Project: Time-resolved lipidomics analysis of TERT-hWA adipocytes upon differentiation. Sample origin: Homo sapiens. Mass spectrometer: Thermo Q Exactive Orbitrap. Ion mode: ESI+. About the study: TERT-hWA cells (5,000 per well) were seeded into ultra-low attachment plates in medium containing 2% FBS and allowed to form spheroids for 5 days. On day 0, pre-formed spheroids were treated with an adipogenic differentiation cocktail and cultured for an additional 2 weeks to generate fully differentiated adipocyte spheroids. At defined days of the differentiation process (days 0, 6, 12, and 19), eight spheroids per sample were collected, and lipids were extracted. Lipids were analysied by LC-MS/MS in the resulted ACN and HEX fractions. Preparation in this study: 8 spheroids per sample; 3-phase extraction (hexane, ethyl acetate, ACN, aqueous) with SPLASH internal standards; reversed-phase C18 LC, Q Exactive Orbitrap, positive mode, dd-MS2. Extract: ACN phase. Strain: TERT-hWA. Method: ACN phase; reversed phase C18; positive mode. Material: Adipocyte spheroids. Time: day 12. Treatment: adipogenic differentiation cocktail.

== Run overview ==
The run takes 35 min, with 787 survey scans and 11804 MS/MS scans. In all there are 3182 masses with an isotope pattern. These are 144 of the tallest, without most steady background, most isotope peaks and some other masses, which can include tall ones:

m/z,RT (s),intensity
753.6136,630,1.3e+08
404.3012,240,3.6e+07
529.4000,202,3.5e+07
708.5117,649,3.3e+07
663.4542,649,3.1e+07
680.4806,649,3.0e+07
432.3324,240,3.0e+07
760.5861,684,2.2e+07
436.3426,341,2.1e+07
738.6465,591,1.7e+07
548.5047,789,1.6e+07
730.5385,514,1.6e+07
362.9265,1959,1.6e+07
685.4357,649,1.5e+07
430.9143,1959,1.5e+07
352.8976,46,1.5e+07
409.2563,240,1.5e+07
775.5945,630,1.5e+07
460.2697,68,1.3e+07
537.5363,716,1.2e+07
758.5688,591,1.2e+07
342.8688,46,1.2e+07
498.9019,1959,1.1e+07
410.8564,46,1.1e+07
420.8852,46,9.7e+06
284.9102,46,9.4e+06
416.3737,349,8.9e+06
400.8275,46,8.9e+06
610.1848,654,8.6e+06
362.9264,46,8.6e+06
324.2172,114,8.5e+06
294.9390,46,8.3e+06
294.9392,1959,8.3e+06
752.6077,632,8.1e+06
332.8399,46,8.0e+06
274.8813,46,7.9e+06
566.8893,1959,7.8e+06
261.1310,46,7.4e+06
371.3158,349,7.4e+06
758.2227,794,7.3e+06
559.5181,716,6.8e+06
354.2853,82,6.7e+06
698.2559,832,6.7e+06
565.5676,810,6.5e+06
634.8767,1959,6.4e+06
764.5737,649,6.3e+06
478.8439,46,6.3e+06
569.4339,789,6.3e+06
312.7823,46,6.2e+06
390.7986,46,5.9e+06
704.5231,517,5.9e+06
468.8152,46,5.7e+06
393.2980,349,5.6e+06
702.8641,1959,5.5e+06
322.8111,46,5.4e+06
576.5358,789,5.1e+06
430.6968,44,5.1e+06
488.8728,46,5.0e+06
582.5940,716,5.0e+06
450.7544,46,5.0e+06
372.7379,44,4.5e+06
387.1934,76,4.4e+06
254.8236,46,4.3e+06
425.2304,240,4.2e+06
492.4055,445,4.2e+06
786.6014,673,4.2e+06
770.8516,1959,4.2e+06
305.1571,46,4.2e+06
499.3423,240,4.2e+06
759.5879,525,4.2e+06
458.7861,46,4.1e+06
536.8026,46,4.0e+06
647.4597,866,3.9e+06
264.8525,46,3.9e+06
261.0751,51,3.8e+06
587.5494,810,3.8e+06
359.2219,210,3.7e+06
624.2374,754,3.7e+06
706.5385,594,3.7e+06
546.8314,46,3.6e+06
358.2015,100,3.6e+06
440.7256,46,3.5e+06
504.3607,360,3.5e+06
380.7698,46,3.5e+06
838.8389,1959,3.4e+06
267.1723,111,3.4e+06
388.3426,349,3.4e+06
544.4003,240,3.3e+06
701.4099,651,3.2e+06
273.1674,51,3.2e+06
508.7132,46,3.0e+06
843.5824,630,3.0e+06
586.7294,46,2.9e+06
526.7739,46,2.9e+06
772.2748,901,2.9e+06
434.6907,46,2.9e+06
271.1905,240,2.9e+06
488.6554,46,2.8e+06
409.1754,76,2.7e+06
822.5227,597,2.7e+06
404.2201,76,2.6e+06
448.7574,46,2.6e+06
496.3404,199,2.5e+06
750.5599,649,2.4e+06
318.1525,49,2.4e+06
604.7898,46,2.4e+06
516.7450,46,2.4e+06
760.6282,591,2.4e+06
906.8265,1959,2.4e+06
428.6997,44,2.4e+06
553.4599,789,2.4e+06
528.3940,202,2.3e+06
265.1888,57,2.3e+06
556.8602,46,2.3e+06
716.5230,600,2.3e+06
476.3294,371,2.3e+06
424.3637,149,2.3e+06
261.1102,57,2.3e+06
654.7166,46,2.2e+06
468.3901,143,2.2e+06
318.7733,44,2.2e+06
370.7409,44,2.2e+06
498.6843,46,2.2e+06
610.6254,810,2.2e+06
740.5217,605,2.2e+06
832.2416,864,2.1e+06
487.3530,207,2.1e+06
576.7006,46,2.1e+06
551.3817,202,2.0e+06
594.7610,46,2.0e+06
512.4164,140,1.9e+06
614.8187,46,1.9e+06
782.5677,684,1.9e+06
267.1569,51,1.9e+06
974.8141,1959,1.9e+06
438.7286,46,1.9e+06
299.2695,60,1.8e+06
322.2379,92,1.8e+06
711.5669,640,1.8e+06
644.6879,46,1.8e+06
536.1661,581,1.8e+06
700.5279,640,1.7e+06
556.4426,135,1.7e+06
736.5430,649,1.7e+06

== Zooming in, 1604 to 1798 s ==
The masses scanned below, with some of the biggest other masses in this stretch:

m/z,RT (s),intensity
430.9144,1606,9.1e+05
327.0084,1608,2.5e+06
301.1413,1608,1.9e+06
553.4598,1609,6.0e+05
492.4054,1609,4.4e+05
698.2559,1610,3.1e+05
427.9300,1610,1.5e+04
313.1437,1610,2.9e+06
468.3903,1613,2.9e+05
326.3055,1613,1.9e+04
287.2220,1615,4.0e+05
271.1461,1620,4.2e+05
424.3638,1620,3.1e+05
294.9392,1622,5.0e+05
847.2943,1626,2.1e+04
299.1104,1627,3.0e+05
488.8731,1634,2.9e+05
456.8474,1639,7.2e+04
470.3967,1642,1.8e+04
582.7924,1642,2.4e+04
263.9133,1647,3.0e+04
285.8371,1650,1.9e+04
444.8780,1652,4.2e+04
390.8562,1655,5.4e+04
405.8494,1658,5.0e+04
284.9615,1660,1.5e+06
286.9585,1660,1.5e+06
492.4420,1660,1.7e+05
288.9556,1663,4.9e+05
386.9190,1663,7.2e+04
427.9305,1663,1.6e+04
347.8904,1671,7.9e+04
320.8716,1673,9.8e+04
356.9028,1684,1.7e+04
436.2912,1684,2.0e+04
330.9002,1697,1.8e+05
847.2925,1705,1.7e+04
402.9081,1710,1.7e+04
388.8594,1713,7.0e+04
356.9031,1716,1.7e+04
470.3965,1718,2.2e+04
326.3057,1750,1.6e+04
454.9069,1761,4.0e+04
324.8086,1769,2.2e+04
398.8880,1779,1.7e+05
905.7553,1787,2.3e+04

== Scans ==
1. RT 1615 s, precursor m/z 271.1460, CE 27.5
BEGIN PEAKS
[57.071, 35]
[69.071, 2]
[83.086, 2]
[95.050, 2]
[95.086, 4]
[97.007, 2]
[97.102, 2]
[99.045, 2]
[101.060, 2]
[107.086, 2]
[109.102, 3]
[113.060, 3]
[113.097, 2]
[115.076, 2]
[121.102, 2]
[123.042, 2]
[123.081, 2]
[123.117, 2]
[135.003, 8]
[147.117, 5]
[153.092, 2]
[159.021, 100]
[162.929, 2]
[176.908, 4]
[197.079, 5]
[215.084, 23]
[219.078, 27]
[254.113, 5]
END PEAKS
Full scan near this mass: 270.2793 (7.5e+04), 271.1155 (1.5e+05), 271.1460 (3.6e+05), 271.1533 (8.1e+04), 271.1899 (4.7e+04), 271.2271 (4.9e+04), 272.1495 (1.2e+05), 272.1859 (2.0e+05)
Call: C14H24O3P+; most likely C14H23O3P as [M+H]+. No structure assigned. A better scan would help confirm this. Estimated probability 0.81. The spectrum may be mixed.
Fragment ions:
57.071 = C4H9+
95.086 = C7H11+
147.117 = C11H15+
159.021 = C6H8O3P+
215.084 = C10H16O3P+ (C4H8 lost)
Candidates for C14H23O3P [M+H]+, with the chance of each:
(2,4-ditert-butylphenyl) dihydrogen phosphite, CC(C)(C)c1ccc(OP(O)O)c(C(C)(C)C)c1: 0.29
none of these: 0.71

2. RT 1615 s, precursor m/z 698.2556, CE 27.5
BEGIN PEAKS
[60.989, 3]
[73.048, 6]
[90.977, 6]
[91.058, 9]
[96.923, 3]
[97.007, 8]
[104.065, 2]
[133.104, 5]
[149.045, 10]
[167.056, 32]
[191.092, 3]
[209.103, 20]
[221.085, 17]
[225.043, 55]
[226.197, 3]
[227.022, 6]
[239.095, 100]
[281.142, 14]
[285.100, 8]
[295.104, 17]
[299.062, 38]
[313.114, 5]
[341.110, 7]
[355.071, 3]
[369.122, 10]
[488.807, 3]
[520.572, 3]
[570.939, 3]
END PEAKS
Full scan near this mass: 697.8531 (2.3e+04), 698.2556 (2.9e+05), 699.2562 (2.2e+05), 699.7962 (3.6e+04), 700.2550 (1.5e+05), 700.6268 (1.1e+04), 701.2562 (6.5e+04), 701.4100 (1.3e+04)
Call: Reads as siloxane background ion. Estimated probability 0.95.

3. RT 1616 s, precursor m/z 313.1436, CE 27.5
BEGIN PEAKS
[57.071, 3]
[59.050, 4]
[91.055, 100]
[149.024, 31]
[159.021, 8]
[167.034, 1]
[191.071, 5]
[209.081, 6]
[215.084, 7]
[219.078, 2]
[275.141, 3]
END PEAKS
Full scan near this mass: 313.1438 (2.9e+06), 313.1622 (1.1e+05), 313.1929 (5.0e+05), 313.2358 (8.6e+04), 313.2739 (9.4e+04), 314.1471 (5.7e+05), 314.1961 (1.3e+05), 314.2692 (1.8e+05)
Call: Likely Benzyl butyl phthalate, CCCCOC(=O)c1ccccc1C(=O)OCc1ccccc1 or a close isomer (C19H20O4, [M+H]+). Estimated probability 0.83. Likely class: Benzene and substituted derivatives.
Fragment ions:
91.055 = C7H7+
149.024 = C8H5O3+
191.071 = C11H11O3+
209.081 = C11H13O4+

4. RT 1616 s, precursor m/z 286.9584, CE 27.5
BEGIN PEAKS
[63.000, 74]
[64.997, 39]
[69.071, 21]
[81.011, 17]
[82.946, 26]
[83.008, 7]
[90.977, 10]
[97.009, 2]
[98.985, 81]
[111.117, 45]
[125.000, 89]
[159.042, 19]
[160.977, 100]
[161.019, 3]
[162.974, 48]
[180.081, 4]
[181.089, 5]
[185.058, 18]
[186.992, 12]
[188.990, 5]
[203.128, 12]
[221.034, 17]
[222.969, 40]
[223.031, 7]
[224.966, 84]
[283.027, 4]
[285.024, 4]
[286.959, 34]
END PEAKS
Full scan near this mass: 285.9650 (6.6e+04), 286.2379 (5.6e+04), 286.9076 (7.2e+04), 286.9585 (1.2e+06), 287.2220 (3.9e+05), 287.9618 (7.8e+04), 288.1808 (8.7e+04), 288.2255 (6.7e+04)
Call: Best structure, with high confidence: Tris(2-chloroethyl) phosphate, O=P(OCCCl)(OCCCl)OCCCl (C6H12Cl3O4P, [M+H]+). The selected precursor is its M+2 isotope peak. Estimated probability 0.92.

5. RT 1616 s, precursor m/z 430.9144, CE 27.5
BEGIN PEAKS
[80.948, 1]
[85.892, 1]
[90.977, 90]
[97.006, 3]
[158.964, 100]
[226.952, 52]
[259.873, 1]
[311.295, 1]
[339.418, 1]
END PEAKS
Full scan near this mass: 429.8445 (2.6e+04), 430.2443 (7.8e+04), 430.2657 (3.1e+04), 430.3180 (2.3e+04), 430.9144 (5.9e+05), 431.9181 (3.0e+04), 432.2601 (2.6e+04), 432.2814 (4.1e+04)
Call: Reads as salt cluster ion. Estimated probability 0.84.

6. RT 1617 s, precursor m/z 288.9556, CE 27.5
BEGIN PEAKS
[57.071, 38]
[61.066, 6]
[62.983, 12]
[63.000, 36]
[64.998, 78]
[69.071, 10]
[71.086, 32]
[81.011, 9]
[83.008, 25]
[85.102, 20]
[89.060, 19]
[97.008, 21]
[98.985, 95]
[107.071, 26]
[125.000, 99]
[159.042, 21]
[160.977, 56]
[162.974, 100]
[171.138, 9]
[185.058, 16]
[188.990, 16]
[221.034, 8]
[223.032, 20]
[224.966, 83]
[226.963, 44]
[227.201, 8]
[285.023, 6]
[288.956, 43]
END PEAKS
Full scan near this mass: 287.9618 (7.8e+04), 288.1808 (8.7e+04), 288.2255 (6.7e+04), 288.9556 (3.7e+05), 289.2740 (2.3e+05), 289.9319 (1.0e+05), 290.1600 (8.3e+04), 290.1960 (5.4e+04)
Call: No annotation. The spectrum may be mixed.

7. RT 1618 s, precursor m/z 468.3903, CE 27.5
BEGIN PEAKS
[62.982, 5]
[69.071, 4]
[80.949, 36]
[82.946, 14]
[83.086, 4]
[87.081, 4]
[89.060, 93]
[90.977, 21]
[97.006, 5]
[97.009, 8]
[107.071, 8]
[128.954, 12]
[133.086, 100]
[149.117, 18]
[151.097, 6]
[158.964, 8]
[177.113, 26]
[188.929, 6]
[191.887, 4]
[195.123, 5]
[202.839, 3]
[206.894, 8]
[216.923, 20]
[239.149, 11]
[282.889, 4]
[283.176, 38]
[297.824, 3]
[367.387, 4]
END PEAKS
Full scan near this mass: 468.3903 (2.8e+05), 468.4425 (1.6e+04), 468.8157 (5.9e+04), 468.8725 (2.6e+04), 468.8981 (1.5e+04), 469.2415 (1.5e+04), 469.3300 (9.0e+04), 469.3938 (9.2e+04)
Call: C24H54NO7+; most likely C24H50O7 as [M+NH4]+. No structure assigned. Estimated probability 0.80. Likely class: Organooxygen compounds.
Fragment ions:
69.071 = C5H9+
83.086 = C6H11+
107.071 = C4H11O3+
149.117 = C7H17O3+
151.097 = C6H15O4+
195.123 = C8H19O5+
239.149 = C10H23O6+
283.176 = C12H27O7+
Candidates for C24H50O7 [M+NH4]+, with the chance of each:
Hexaethylene glycol monododecyl ether, CCCCCCCCCCCCOCCOCCOCCOCCOCCOCCO: 0.29
none of these: 0.71

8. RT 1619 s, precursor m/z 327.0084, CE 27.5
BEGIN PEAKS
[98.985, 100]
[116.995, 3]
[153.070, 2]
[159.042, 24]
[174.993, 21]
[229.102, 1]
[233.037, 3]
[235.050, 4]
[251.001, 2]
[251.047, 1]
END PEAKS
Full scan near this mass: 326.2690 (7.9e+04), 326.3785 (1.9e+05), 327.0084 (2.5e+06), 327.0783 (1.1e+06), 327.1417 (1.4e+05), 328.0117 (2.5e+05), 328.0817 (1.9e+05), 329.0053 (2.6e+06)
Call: Tentative composition C9H19Cl3O4P+.

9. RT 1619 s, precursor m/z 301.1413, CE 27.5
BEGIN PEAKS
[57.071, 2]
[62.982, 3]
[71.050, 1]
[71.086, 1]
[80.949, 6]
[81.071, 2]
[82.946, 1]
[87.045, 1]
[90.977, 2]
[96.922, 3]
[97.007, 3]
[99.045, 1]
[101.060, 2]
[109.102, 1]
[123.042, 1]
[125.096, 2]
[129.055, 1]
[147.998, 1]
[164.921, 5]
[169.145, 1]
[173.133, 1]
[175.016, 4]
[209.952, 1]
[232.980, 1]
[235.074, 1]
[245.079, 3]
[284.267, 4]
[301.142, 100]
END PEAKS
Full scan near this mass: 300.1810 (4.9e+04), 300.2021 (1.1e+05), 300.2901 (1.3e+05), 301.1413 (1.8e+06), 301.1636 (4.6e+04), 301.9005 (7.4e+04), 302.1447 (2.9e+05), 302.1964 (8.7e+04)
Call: Tentative composition C16H22NaO4+. A better scan would help confirm this.

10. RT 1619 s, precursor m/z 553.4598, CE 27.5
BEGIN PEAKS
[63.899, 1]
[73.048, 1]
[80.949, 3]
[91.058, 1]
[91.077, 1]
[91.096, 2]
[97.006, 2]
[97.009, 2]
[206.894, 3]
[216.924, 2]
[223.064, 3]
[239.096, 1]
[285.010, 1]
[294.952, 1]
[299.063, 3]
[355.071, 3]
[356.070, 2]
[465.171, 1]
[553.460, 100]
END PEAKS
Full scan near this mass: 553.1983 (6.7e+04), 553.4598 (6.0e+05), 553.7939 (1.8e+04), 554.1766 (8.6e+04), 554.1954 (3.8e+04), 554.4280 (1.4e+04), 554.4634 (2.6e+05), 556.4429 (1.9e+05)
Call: Composition C35H62NaO3+; not identified further. Another ion of the same compound would help confirm this.

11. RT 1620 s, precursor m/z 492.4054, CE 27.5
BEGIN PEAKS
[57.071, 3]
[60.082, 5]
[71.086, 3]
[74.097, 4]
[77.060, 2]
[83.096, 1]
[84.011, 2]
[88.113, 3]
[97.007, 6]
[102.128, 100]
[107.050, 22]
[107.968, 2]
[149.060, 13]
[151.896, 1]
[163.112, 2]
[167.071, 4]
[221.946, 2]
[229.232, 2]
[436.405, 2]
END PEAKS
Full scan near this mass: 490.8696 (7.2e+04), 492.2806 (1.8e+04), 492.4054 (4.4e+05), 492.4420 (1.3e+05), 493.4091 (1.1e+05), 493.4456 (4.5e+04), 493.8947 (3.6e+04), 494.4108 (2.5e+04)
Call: Tentative composition C30H54NO4+. Estimated probability 0.88.
Fragment ions:
107.050 = C7H7O+
149.060 = C9H9O2+

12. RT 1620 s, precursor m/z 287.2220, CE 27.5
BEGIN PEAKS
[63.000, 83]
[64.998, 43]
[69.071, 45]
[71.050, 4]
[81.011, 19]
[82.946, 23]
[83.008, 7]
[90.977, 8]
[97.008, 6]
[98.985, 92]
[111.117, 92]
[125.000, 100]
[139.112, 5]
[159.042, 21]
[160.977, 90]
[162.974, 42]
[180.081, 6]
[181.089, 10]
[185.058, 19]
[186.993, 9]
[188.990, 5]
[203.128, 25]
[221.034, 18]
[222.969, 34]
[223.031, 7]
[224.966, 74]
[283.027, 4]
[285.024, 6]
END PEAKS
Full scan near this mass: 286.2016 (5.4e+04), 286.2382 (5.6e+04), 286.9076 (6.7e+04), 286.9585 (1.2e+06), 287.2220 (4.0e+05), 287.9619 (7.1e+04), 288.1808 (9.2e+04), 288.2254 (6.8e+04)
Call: C16H31O4+; most likely C16H30O4 as [M+H]+. No structure assigned. Some main peaks are unassigned, so the spectrum may be mixed. The spectrum may be mixed.

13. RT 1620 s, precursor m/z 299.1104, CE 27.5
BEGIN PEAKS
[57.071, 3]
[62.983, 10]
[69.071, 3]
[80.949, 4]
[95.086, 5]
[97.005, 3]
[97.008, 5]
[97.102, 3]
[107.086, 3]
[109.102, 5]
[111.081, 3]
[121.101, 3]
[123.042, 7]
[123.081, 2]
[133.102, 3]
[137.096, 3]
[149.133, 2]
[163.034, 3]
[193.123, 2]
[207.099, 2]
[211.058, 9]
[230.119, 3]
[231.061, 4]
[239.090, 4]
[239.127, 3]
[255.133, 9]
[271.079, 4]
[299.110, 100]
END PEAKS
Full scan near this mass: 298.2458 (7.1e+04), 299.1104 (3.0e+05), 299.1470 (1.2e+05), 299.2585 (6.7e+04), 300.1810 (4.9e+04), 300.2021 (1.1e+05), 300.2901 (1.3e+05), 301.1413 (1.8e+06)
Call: Composition C12H20NaO7+; not identified further. A better scan would help confirm this. Estimated probability 0.97.
Fragment ions:
57.071 = C4H9+
69.071 = C5H9+
95.086 = C7H11+
97.102 = C7H13+
107.086 = C8H11+
109.102 = C8H13+
111.081 = C7H11O+
121.101 = C9H13+
123.042 = C5H8NaO2+
123.081 = C8H11O+
133.102 = C10H13+
137.096 = C9H13O+
207.099 = C10H16NaO3+ (C2H4O4 lost)
211.058 = C8H12NaO5+ (C4H8O2 lost)
239.090 = C10H16NaO5+ (C2H4O2 lost)
271.079 = C10H16NaO7+ (C2H4 lost)
299.110 = C12H20NaO7+ (precursor)

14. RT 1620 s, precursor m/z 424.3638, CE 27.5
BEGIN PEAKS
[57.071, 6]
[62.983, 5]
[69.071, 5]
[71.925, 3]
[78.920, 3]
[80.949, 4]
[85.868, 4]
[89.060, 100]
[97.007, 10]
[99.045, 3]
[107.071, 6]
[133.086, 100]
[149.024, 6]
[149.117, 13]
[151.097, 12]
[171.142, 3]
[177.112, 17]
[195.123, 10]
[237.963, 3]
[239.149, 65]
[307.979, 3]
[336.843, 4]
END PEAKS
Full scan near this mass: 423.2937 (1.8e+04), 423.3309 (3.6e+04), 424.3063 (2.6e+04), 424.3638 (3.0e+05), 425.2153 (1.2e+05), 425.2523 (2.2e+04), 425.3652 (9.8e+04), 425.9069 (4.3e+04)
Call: Likely Laureth-5, CCCCCCCCCCCCOCCOCCOCCOCCOCCO or a close isomer (C22H46O6, [M+NH4]+). Estimated probability 0.76. Likely class: Organooxygen compounds.
Fragment ions:
57.071 = C4H9+
69.071 = C5H9+
107.071 = C4H11O3+
149.117 = C7H17O3+
151.097 = C6H15O4+
195.123 = C8H19O5+
239.149 = C10H23O6+
Candidates for C22H46O6 [M+NH4]+, with the chance of each:
Laureth-5, CCCCCCCCCCCCOCCOCCOCCOCCOCCO: 0.48
CCCCCCCCCCC(C)OCCOCCOCCOCCOCCO: 0.17
CCCCCCCCCC(CC)OCCOCCOCCOCCOCCO: 0.09
CCCCCCCC(CCCC)OCCOCCOCCOCCOCCO: 0.04
none of these: 0.22

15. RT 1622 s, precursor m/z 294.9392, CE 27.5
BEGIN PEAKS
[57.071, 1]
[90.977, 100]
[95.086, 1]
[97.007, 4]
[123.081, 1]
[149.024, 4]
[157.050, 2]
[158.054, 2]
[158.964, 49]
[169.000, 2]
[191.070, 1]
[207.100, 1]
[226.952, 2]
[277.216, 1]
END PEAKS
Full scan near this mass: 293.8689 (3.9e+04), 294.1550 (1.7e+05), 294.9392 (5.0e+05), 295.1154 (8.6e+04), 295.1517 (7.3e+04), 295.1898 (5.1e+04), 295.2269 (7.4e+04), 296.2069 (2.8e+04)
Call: Reads as salt cluster ion. Estimated probability 0.80.

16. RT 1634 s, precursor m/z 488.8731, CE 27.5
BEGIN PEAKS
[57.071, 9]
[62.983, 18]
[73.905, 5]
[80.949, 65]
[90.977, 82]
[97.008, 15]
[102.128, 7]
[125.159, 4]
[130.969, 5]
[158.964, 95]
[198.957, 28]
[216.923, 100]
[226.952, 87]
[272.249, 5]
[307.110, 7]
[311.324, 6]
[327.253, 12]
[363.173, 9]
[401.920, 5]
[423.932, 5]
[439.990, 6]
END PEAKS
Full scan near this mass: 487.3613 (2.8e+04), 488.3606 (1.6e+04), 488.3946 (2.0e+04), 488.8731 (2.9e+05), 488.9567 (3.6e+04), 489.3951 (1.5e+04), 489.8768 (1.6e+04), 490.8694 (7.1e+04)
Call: Reads as inorganic or metal-containing ion. Estimated probability 0.80.

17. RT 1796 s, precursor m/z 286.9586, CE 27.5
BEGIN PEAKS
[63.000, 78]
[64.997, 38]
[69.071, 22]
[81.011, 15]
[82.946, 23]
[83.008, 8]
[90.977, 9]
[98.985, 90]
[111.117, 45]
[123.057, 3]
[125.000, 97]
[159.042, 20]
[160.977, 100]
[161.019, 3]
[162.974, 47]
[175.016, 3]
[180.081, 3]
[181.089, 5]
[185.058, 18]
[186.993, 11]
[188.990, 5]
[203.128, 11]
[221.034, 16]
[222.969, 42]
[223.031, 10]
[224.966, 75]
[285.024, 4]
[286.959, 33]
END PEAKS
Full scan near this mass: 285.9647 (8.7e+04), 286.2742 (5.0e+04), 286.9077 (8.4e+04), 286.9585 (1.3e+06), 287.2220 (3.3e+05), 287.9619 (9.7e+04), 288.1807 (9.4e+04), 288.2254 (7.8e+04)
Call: Best structure, with high confidence: Tris(2-chloroethyl) phosphate, O=P(OCCCl)(OCCCl)OCCCl (C6H12Cl3O4P, [M+H]+). The selected precursor is its M+2 isotope peak. Estimated probability 0.92.

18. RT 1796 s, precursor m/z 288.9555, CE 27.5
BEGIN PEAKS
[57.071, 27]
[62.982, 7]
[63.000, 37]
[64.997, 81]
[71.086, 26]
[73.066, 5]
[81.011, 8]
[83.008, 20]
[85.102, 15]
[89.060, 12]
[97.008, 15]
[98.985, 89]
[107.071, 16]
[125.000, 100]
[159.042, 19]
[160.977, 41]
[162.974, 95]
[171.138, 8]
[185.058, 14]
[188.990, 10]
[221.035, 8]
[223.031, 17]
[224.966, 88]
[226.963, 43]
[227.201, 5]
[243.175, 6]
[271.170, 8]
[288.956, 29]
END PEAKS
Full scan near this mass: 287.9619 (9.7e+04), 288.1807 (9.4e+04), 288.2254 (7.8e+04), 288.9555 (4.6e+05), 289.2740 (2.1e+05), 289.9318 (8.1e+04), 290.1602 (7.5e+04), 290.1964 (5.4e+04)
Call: Low-mass fragments fit 85.102 C6H13+.

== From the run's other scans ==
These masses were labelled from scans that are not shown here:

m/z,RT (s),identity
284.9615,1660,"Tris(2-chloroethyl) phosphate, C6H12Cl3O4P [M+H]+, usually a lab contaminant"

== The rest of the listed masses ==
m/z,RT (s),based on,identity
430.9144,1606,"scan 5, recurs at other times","probably a salt cluster ion (perhaps background, or a peak's tail)"
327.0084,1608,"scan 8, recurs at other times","tentatively C9H19Cl3O4P+ (perhaps background, or a peak's tail)"
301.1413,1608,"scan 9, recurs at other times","tentatively C16H22NaO4+ (perhaps background, or a peak's tail)"
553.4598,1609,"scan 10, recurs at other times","probably C35H62NaO3+ (perhaps background, or a peak's tail)"
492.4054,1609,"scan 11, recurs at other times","tentatively C30H54NO4+ (perhaps background, or a peak's tail)"
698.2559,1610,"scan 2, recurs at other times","probably a siloxane background ion (perhaps background, or a peak's tail)"
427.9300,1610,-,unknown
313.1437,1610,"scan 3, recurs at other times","likely Benzyl butyl phthalate or an isomer, C19H20O4 [M+H]+, usually a lab contaminant (perhaps background, or a peak's tail)"
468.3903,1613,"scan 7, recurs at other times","probably C24H50O7 [M+NH4]+ (perhaps background, or a peak's tail)"
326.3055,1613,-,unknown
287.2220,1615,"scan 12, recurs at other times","probably C16H30O4 [M+H]+ (the spectrum may be mixed) (perhaps background, or a peak's tail)"
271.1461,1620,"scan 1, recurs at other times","probably C14H23O3P [M+H]+ (the spectrum may be mixed) (perhaps background, or a peak's tail)"
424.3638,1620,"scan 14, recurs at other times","likely Laureth-5 or an isomer, C22H46O6 [M+NH4]+, usually a lab contaminant (perhaps background, or a peak's tail)"
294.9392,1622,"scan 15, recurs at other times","probably a salt cluster ion (perhaps background, or a peak's tail)"
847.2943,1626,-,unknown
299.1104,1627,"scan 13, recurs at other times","probably C12H20NaO7+ (perhaps background, or a peak's tail)"
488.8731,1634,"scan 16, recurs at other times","probably an inorganic or metal-containing ion (perhaps background, or a peak's tail)"
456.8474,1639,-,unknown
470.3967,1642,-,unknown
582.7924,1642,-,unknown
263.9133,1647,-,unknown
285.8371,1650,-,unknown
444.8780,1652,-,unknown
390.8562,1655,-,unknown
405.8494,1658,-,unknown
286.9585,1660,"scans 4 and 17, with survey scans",probably an isotope peak of 284.9615
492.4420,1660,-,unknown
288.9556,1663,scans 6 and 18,unknown
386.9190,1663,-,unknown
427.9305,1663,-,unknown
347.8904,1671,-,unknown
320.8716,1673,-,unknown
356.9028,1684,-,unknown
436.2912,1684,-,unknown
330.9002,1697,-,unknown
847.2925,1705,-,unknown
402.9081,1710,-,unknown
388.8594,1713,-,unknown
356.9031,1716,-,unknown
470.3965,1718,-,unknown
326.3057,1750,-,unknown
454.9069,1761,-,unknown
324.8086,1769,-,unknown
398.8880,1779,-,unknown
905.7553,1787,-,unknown